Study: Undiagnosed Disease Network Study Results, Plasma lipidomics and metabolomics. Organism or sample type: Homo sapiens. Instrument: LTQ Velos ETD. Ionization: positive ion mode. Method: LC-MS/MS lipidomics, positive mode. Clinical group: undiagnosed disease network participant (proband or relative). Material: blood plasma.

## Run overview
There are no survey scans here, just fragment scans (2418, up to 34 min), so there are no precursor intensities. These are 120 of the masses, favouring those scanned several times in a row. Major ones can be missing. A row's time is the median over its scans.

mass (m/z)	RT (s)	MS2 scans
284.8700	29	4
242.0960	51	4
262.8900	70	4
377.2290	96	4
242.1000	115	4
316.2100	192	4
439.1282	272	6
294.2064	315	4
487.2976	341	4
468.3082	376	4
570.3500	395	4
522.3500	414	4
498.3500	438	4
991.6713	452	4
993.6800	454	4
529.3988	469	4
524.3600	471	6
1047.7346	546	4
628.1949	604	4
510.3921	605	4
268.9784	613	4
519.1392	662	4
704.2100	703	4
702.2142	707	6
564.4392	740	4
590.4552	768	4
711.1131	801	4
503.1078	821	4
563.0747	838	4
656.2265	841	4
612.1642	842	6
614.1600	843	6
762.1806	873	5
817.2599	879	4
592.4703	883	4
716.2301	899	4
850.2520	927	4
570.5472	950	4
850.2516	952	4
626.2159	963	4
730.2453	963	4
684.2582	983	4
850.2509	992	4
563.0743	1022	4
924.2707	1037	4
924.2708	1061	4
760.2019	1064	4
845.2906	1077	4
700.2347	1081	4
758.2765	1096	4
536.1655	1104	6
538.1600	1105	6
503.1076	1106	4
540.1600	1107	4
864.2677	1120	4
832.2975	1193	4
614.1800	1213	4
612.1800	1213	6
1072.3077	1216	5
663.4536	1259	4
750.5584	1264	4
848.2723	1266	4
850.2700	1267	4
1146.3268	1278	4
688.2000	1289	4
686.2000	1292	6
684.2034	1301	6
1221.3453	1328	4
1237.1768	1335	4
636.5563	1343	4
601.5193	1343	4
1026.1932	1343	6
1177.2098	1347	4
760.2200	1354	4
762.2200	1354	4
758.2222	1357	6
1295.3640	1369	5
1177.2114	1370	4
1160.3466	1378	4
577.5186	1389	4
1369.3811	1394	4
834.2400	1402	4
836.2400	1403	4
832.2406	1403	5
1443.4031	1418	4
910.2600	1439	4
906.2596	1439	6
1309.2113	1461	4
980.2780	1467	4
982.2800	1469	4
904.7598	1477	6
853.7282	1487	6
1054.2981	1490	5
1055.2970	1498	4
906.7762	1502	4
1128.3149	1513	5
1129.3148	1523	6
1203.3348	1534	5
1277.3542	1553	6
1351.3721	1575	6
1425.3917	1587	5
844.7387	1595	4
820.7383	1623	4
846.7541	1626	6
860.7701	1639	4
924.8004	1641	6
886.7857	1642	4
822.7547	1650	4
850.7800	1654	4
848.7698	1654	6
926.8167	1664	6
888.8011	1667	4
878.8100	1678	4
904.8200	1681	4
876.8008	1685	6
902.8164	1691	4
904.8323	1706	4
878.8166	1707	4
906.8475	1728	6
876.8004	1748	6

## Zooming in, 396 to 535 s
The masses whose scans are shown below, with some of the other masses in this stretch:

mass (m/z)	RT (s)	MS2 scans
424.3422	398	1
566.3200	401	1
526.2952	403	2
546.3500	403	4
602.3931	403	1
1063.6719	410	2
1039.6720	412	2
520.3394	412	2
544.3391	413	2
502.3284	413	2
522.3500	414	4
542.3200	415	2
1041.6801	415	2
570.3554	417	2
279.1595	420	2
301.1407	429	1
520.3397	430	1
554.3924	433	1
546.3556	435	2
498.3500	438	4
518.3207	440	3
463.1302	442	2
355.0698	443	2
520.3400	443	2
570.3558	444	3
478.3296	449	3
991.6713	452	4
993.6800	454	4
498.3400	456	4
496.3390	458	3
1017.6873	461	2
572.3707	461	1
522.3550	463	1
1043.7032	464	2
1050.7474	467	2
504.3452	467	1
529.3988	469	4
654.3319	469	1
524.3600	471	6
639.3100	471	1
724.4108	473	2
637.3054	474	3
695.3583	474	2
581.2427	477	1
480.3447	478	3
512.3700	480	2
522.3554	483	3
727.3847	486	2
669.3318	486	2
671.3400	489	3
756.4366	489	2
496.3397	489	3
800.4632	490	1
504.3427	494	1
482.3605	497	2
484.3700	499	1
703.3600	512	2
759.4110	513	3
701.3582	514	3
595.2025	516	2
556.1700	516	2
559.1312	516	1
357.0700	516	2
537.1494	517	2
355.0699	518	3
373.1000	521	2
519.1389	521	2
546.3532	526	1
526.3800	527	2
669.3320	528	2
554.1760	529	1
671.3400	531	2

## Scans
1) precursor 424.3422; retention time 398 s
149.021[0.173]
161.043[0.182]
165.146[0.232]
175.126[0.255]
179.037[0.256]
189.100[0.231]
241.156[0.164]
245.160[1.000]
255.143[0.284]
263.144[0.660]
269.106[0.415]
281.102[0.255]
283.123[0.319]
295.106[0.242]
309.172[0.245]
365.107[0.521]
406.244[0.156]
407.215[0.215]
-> Ion formula probably C25H46NO4+. A better scan would help confirm this. Some main peaks are unassigned, so the spectrum may be mixed.

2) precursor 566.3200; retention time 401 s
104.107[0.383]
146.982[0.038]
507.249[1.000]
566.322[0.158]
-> Probably LPC 20:4, C28H50NO7P, as [M+Na]+. Estimated probability 0.89.
Fragment ions: 566.322 precursor | 507.249 C25H41NaO7P+ | 104.107 C5H14NO+

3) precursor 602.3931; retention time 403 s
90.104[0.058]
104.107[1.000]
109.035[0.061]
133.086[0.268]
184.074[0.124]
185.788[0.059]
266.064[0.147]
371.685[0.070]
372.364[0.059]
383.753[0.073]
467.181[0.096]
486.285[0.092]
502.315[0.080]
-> Low-mass fragments fit 133.086 C6H13O3+, 104.107 C5H14NO+. Often a marker: 133.086 (polyethylene glycol unit), 104.107 (choline); isomers are possible. Formula: undetermined. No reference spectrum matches.

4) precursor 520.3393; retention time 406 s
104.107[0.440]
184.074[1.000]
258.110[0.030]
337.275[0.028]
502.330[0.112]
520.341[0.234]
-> [M+H]+ of LPC 18:2, C26H50NO7P (rule-based lipid annotation).
Fragment ions: 520.341 precursor | 502.330 C26H49NO6P+ | 184.074 C5H15NO4P+ | 104.107 C5H14NO+

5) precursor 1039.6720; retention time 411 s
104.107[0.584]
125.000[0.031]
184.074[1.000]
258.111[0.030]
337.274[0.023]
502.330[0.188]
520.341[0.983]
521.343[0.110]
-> Elutes with scan 4, and the two masses fit one molecule, C26H50NO7P, as [M+H]+ there and [2M+H]+ here. That would make the ion C52H101N2O14P2+.
Fragment ions: 184.074 C5H15NO4P+ | 104.107 C5H14NO+

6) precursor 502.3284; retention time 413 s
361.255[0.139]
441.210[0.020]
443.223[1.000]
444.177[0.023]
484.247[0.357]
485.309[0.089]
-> Ion formula probably C26H49NO6P+. A better scan would help confirm this.

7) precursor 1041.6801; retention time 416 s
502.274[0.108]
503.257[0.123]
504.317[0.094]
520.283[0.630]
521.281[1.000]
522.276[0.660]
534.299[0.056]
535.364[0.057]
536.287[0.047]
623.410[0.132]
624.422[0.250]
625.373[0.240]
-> Ion formula probably C52H101N2O14P2+. What was isolated is the M+2 isotope of that ion.

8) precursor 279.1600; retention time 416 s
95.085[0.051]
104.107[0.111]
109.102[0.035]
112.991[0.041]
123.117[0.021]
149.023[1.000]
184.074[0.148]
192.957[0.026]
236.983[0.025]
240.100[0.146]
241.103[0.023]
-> Ion C16H23O4+, likely [M+H]+ of C16H22O4; structure open. A better scan would help confirm this. Estimated probability 0.86.
Fragment ions: 149.023 C8H5O3+ | 95.085 C7H11+
Candidates for C16H22O4 [M+H]+, with the chance of each: Diisobutyl phthalate, CC(C)COC(=O)c1ccccc1C(=O)OCC(C)C, p=0.26 | Octyl hydrogen phthalate, CCCCCCCCOC(=O)c1ccccc1C(=O)O, p=0.05 | Dibutyl phthalate, CCCCOC(=O)c1ccccc1C(=O)OCCCC, p=0.05 | other, p=0.64

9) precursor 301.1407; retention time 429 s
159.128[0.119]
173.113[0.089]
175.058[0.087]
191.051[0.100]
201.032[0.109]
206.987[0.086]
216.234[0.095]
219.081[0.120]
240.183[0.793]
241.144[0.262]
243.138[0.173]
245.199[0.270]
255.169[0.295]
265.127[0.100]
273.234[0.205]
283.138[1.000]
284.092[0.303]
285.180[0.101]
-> Ion formula probably C16H22NaO4+. Another ion of the same compound would help confirm this. Some main peaks are unassigned, so the spectrum may be mixed.

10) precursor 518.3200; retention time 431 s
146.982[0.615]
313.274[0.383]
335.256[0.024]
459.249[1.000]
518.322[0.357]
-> Tentatively the lipid LPC 16:0 (C24H50NO7P, [M+Na]+). Estimated probability 0.64.
Fragment ions: 518.322 precursor | 459.249 C21H41NaO7P+ | 313.274 C19H37O3+ | 146.982 C2H5NaO4P+

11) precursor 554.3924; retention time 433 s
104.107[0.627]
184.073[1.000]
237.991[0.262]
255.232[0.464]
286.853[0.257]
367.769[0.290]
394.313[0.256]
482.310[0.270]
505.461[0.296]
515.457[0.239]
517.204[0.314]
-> Ion formula probably C26H57N3O7P+. A better scan would help confirm this. Estimated probability 0.70.
Fragment ions: 255.232 C16H31O2+ | 184.073 C5H15NO4P+ | 104.107 C5H14NO+

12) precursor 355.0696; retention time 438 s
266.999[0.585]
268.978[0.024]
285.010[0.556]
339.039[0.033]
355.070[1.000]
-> Reads as siloxane background ion. Estimated probability 0.95.

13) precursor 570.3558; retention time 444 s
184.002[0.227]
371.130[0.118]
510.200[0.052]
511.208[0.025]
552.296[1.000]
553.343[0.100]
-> Composition C30H53NO7P+; not identified further. A better scan would help confirm this. Some main peaks are unassigned, so the spectrum may be mixed.

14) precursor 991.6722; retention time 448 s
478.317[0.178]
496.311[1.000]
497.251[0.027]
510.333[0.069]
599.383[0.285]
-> Composition C48H101N2O14P2+; not identified further. A better scan would help confirm this. Estimated probability 0.96.
Fragment ions: 599.383 C29H61O8P2+ | 510.333 C28H49NO5P+ | 478.317 C27H44NO6+

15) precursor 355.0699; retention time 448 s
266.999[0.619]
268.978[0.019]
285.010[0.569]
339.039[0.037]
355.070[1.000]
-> Reads as siloxane background ion. Estimated probability 0.95.

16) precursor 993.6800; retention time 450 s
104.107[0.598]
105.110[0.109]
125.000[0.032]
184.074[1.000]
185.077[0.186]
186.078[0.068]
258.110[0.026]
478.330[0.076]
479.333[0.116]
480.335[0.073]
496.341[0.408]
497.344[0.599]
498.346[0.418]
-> Ion formula probably C48H101N2O14P2+. What was isolated is the M+2 isotope of that ion. Estimated probability 0.84.

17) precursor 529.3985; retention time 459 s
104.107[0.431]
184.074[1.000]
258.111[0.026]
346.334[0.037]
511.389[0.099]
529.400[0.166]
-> Candidate ion formulas, none certain: C32H53N2O4+, score 0.57; C25H58N2O7P+, score 0.39. If right, neutral C32H52N2O4, [M+H]+. Assuming C32H53N2O4+: fragments: 511.389 C32H51N2O3+, 104.107 C5H14NO+. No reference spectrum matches.

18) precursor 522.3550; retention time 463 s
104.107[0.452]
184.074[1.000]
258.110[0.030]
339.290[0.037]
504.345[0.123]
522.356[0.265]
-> lysophosphatidylcholine; LPC 18:1; C26H52NO7P; [M+H]+.
Fragment ions: 522.356 precursor | 504.345 C26H51NO6P+ | 184.074 C5H15NO4P+ | 104.107 C5H14NO+

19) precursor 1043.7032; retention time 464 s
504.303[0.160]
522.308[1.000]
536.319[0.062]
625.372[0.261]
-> Comes out with scan 18, and the two masses fit one molecule, C26H52NO7P, as [M+H]+ there and [2M+H]+ here. The ion is then C52H105N2O14P2+.

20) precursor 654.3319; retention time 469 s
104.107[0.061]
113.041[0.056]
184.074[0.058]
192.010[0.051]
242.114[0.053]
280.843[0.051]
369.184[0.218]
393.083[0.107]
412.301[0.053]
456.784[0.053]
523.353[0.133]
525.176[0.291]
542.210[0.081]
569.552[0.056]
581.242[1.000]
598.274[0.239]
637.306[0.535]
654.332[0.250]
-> Ion formula probably C33H54NO8P2+. Estimated probability 0.58.
Fragment ions: 654.332 precursor | 637.306 C33H51O8P2+ | 581.242 C29H43O8P2+ | 542.210 C25H38NO8P2+ | 523.353 C30H52O5P+ | 412.301 C30H38N+ | 369.184 C19H30O5P+ | 242.114 C8H21NO5P+ | 184.074 C5H15NO4P+
Candidates for C33H50O8P2 [M+NH4]+, with the chance of each: CC(C)(C)c1ccc(OP2(=O)OCC3(CO2)COP(=O)(Oc2ccc(C(C)(C)C)cc2C(C)(C)C)OC3)c(C(C)(C)C)c1, p=0.33 | other, p=0.67

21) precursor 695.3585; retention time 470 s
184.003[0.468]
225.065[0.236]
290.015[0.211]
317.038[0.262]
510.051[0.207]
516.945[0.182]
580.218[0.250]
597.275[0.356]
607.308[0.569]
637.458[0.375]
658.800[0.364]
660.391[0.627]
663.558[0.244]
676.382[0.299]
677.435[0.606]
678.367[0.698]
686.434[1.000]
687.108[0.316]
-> Ion formula probably C35H57N2O8P2+. Another ion of the same compound would help confirm this.

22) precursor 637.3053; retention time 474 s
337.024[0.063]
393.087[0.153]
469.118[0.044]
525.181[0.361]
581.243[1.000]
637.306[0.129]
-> Ion formula probably C33H51O8P2+. Another ion of the same compound would help confirm this. Estimated probability 0.69.
Fragment ions: 637.306 precursor | 581.243 C29H43O8P2+ | 525.181 C25H35O8P2+ | 469.118 C21H27O8P2+ | 393.087 C15H23O8P2+ | 337.024 C11H15O8P2+

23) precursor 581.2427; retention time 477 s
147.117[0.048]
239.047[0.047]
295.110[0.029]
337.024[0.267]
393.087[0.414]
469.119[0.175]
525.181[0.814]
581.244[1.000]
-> Losses from the precursor: C4H8 to 525.181. Low-mass fragments fit 147.117 C11H15+. Formula: undetermined. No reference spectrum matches.

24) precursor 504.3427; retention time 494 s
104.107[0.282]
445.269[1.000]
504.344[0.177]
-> Tentatively the lipid LPC O-16:0 (C24H52NO6P, [M+Na]+). Estimated probability 0.63.
Fragment ions: 504.344 precursor | 445.269 C21H43NaO6P+ | 104.107 C5H14NO+

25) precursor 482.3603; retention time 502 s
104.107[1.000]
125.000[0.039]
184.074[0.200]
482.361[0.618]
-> Appears at about the same time as scan 24, and the two masses fit one molecule, C24H52NO6P, as [M+Na]+ there and [M+H]+ here. Probably LPC O-16:0, C24H52NO6P, as [M+H]+. Estimated probability 0.84.
Fragment ions: 482.361 precursor | 184.074 C5H15NO4P+ | 104.107 C5H14NO+

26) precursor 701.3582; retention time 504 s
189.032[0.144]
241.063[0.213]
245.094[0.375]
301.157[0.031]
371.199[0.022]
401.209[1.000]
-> Ion formula probably C35H59O10P2+. Estimated probability 0.75.
Fragment ions: 401.209 C20H34O6P+ | 245.094 C11H18O4P+ | 241.063 C11H14O4P+ | 189.032 C7H10O4P+

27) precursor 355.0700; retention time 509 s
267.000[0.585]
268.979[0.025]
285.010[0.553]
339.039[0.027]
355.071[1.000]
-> Reads as siloxane background ion. Estimated probability 0.95.

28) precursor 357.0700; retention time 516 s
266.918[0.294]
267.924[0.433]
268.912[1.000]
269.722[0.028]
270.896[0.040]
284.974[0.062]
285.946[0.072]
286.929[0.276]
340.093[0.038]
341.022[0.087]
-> Reads as inorganic or metal-containing ion. Estimated probability 0.65.

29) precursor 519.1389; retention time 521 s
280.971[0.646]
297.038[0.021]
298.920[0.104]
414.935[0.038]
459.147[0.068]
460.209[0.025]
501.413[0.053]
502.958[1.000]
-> Reads as siloxane background ion. A better scan would help confirm this. Estimated probability 0.93.

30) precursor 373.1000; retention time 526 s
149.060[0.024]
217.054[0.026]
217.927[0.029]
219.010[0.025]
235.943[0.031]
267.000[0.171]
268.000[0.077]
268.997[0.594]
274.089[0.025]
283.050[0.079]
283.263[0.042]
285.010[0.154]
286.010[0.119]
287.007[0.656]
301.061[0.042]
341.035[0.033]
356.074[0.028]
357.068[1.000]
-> Candidate ion formulas, none certain: C14H21N4O4S2+, score 0.11. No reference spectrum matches.

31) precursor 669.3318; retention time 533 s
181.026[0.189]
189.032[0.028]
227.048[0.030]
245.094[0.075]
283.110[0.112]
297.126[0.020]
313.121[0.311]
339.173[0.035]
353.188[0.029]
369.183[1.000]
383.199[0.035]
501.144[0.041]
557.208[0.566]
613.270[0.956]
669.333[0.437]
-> Losses from the precursor: C4H8 to 613.270. Candidate ion formulas, none certain: C41H46N2NaO5+, score 0.11. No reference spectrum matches.

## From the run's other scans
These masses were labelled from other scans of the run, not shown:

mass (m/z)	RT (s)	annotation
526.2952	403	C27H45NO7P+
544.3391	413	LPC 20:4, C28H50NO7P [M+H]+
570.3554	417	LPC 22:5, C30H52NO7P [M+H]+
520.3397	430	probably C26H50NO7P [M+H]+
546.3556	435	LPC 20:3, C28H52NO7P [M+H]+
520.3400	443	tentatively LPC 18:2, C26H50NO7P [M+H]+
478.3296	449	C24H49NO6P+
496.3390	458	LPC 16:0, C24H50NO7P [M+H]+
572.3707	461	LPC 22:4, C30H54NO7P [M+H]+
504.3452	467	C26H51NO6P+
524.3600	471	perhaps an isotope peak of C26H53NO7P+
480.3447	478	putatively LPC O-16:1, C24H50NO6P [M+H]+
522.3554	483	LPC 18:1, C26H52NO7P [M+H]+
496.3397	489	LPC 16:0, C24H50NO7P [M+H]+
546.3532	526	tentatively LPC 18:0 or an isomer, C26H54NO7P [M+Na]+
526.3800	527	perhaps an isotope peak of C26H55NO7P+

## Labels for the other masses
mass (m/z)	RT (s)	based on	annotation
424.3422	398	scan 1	tentatively C25H46NO4+ (the spectrum may be mixed)
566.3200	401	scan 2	likely LPC 20:4, C28H50NO7P [M+Na]+
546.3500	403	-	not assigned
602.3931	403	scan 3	not assigned
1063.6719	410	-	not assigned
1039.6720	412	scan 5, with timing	probably [2M+H]+ of the molecule that gives 520.3394 (LPC 18:2)
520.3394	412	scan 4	LPC 18:2, C26H50NO7P [M+H]+
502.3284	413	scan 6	tentatively C26H49NO6P+
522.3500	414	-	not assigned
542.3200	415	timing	probably [M+Na]+ of the molecule that gives 520.3394 (LPC 18:2)
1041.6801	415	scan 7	perhaps an isotope peak of C52H101N2O14P2+
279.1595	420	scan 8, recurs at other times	probably C16H22O4 [M+H]+ (perhaps background, or a peak's tail)
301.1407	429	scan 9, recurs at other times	tentatively C16H22NaO4+ (the spectrum may be mixed) (perhaps background, or a peak's tail)
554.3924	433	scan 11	tentatively C26H57N3O7P+
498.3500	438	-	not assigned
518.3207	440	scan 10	tentatively LPC 16:0, C24H50NO7P [M+Na]+
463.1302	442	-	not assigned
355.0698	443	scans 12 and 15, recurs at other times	probably a siloxane background ion (perhaps background, or a peak's tail)
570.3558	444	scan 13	probably C30H53NO7P+ (the spectrum may be mixed)
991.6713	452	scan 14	probably C48H101N2O14P2+
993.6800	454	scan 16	perhaps an isotope peak of C48H101N2O14P2+
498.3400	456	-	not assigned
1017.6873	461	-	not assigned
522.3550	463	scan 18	LPC 18:1, C26H52NO7P [M+H]+
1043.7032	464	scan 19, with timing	probably [2M+H]+ of the molecule that gives 522.3550 (LPC 18:1)
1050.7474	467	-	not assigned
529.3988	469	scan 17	not assigned
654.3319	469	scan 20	tentatively C33H54NO8P2+
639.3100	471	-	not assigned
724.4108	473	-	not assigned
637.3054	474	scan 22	tentatively C33H51O8P2+
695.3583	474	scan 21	tentatively C35H57N2O8P2+
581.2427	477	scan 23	not assigned
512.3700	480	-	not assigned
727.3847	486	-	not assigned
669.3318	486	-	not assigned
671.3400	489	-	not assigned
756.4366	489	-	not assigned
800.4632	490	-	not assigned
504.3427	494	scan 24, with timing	probably [M+Na]+ of the molecule that gives 482.3605 (likely LPC O-16:0)
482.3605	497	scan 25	likely LPC O-16:0, C24H52NO6P [M+H]+
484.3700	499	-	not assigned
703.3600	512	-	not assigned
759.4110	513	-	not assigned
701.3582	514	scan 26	tentatively C35H59O10P2+
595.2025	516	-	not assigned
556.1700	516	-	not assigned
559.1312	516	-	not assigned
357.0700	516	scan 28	probably an inorganic or metal-containing ion
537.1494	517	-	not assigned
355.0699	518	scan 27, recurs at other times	probably a siloxane background ion (perhaps background, or a peak's tail)
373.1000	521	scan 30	not assigned
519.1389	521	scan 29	probably a siloxane background ion
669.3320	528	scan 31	not assigned
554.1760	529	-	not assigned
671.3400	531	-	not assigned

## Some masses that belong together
- At 412 s, 3 masses probably come from one molecule, LPC 18:2 (C26H50NO7P): 520.3394 [M+H]+, 542.3200 [M+Na]+ and 1039.6720 [2M+H]+.
- At 463 s, 2 masses probably come from one molecule, LPC 18:1 (C26H52NO7P): 522.3550 [M+H]+ and 1043.7032 [2M+H]+.
- At 497 s, 2 masses probably come from one molecule, likely LPC O-16:0 (C24H52NO6P): 482.3605 [M+H]+ and 504.3427 [M+Na]+.